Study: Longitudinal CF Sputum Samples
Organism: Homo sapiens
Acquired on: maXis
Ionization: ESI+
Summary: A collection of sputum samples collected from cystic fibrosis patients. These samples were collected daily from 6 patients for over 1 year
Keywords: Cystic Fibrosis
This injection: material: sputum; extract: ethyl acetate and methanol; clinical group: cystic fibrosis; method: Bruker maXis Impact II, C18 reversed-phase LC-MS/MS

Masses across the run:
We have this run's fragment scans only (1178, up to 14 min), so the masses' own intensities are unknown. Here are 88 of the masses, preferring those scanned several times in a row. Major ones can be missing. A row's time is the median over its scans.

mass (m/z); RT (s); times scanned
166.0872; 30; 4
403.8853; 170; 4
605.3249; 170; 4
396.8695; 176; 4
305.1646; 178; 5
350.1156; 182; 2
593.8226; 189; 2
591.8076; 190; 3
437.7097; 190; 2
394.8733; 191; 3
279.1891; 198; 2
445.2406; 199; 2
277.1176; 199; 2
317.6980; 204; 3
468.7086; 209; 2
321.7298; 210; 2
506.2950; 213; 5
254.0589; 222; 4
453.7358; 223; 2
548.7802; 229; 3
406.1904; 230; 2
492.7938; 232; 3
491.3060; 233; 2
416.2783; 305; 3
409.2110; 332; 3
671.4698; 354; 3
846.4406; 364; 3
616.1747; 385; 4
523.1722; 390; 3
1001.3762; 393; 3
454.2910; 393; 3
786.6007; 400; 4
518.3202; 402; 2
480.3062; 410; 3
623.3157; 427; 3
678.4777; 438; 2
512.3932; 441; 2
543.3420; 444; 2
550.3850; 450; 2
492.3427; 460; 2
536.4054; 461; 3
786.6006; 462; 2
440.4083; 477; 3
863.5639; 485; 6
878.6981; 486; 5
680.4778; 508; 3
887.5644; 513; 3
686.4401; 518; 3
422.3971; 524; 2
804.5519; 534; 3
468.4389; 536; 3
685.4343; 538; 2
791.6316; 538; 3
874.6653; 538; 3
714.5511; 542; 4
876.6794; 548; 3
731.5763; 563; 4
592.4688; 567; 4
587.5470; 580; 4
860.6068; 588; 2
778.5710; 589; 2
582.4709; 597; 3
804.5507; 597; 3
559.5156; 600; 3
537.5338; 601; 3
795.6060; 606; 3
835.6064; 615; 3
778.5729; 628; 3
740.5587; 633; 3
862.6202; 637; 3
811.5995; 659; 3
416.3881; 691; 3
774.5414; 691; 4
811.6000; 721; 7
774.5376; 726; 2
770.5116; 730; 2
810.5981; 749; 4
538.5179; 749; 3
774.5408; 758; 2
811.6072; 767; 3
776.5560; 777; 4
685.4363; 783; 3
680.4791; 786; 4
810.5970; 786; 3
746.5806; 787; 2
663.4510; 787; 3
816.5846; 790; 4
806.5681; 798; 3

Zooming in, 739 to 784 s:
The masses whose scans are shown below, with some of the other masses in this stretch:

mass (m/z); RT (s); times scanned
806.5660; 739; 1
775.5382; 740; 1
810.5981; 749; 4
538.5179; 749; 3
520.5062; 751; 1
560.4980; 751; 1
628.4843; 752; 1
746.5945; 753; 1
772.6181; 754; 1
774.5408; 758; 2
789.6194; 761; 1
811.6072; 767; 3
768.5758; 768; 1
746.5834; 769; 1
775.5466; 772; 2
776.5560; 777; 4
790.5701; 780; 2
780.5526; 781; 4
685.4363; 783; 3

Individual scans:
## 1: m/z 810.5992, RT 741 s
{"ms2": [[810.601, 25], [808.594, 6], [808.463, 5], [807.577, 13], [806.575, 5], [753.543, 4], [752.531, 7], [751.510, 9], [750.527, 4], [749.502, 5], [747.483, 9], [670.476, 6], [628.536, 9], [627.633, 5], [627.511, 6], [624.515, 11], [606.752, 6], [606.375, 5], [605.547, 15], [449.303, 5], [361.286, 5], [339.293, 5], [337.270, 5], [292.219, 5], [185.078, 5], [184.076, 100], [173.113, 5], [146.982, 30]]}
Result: Likely the lipid PC 38:4 (C46H84NO8P, [M+H]+). Estimated probability 0.85.
Peak formulas, by exact mass:
  184.076: C12H10NO+
  361.286: C20H42O3P+
  449.303: C23H46O6P+
  624.515: C37H71NO4P+ (C9H14O4 lost)
  753.543: C43H78O8P+ (C3H7N lost)

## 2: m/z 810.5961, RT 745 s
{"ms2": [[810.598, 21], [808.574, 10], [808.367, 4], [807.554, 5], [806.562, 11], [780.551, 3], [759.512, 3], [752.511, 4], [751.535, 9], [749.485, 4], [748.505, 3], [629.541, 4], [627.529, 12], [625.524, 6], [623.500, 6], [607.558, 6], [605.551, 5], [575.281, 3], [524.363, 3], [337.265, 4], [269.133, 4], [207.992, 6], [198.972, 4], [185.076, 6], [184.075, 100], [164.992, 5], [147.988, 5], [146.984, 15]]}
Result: Best ion formula, uncertain: C46H85NO8P+.

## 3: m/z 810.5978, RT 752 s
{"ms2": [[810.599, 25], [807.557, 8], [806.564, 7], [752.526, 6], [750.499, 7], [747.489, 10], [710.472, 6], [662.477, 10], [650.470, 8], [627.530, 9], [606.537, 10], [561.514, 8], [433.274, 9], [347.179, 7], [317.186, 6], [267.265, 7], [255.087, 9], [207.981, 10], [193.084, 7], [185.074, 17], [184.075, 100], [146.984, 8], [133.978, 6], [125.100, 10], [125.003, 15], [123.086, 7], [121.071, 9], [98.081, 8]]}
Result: Likely the lipid PC 38:4 (C46H84NO8P, [M+H]+). Estimated probability 0.83.
Peak formulas, by exact mass:
  146.984: C4H4O4P+
  184.075: C12H10NO+
  317.186: C16H30O4P+
  433.274: C29H37O3+
  662.477: C35H69NO8P+ (C11H16 lost)
  710.472: C39H69NO8P+ (C7H16 lost)
  752.526: C42H75NO8P+ (C4H10 lost)
  810.599: C46H85NO8P+ precursor

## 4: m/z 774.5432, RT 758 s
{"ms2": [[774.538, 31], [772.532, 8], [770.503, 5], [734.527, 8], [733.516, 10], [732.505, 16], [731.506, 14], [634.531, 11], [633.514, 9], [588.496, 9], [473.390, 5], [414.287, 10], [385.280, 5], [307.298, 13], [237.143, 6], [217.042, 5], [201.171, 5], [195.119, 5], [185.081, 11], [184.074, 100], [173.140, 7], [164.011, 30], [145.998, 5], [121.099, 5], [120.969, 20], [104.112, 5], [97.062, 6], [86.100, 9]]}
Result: Best ion formula, uncertain: C45H77NO7P+. This scan alone may not settle the call. Estimated probability 0.82.
Peak formulas, by exact mass:
  120.969: C2H2O4P+
  164.011: C4H7NO4P+
  184.074: C5H15NO4P+
  185.081: C9H13O4+
  307.298: C21H39O+
  634.531: C39H73NO3P+ (C6H4O4 lost)
  732.505: C43H73O7P+•
  733.516: C43H74O7P+ (C2H3N lost)

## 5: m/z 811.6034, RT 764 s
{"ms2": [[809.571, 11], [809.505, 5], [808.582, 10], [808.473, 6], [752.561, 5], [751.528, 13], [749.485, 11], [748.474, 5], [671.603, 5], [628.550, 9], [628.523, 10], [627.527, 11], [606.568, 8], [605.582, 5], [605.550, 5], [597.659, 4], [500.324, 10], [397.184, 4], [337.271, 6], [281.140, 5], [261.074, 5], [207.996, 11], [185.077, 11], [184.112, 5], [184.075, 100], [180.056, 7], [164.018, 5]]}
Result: A weak lead: PC 38:4, C46H84NO8P, [M+H]+. What was isolated is the M+1 isotope of that ion. Estimated probability 0.59.

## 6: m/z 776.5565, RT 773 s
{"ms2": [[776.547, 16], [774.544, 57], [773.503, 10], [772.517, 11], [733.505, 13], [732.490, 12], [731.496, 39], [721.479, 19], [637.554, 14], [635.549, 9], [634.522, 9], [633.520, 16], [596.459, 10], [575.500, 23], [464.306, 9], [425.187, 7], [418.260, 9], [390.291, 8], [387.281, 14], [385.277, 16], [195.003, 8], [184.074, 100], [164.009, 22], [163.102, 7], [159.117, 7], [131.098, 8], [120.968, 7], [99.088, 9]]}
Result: Best ion formula, uncertain: C45H79NO7P+.

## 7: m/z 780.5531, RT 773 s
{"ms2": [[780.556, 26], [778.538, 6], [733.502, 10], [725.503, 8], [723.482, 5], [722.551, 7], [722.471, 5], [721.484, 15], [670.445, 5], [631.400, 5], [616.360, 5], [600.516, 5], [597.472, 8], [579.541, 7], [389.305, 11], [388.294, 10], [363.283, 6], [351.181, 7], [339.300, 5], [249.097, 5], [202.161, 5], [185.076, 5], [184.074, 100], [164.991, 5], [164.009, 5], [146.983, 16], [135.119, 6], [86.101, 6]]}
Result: C44H79NO8P+; most likely C44H78NO8P as [M+H]+. No structure assigned. Estimated probability 0.95.
Peak formulas, by exact mass:
  146.983: C4H4O4P+
  184.074: C5H15NO4P+
  389.305: C25H41O3+
  600.516: C42H66NO+
  670.445: C36H65NO8P+ (C8H14 lost)
  721.484: C41H70O8P+ (C3H9N lost)
  722.551: C42H77NO6P+ (C2H2O2 lost)
  780.556: C44H79NO8P+ precursor

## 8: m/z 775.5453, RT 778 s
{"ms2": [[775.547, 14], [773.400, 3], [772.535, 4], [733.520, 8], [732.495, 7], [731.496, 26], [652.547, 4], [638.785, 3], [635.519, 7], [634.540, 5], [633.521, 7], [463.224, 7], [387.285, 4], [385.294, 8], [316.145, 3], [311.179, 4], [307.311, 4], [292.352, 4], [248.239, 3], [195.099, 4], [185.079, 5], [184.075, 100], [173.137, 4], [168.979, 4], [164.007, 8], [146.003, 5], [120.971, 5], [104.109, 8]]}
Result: Best ion formula, uncertain: C45H77NO7P+. What was isolated is the M+1 isotope of that ion. Estimated probability 0.86.

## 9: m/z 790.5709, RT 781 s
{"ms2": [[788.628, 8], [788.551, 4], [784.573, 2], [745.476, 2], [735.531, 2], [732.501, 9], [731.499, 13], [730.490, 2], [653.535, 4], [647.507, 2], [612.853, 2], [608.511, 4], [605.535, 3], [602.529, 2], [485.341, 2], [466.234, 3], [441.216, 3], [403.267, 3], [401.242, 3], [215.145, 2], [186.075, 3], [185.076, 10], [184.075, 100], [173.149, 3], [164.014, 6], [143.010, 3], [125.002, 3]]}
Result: Best ion formula, uncertain: C46H81NO7P+. This scan alone may not settle the call.

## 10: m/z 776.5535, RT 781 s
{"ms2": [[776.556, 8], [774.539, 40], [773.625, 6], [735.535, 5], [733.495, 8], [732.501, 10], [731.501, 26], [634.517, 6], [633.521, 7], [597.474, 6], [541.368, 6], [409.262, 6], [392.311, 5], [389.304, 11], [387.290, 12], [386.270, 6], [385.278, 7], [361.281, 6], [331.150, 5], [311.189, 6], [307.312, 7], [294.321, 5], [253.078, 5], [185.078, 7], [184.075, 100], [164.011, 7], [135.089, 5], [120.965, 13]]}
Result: Best ion formula, uncertain: C45H79NO7P+.

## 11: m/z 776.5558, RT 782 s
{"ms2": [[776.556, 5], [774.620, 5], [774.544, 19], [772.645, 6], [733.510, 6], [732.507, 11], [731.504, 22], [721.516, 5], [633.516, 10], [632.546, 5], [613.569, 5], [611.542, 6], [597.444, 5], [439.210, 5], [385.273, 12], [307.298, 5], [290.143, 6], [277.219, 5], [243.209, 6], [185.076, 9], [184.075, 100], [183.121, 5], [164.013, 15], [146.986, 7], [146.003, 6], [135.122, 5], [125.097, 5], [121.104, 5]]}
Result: Best ion formula, uncertain: C45H79NO7P+. Estimated probability 0.74.
Peak formulas, by exact mass:
  184.075: C12H10NO+
  597.444: C38H62O3P+ (C7H17NO4 lost)
  611.542: C41H71O3+ (C4H8NO4P lost)
  721.516: C42H74O7P+ (C3H5N lost)
  731.504: C43H72O7P+ (C2H7N lost)
  732.507: C43H73O7P+•
  776.556: C45H79NO7P+ precursor

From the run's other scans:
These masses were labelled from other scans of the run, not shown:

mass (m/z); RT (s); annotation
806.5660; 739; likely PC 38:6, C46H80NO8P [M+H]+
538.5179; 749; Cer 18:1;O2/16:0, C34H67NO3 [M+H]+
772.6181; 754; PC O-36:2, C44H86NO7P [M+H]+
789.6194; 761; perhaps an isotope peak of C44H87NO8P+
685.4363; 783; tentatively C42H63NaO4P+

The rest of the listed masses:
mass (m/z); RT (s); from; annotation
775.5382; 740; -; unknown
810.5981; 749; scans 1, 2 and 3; likely PC 38:4, C46H84NO8P [M+H]+
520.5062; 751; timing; probably [M+H-H2O]+ of the molecule that gives 538.5179 (Cer 18:1;O2/16:0)
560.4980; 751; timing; probably [M+Na]+ of the molecule that gives 538.5179 (Cer 18:1;O2/16:0)
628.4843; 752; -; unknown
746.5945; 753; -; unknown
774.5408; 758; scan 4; tentatively C45H77NO7P+
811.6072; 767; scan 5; perhaps an isotope peak of C46H85NO8P+
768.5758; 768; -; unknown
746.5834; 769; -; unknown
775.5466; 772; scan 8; perhaps an isotope peak of C45H77NO7P+
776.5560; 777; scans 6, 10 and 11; tentatively C45H79NO7P+
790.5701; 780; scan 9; tentatively C46H81NO7P+
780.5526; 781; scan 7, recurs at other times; probably C44H78NO8P [M+H]+ (perhaps background, or a peak's tail)

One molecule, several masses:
- At 749 s, 3 masses probably come from one molecule, Cer 18:1;O2/16:0 (C34H67NO3): 538.5179 [M+H]+, 560.4980 [M+Na]+ and 520.5062 [M+H-H2O]+.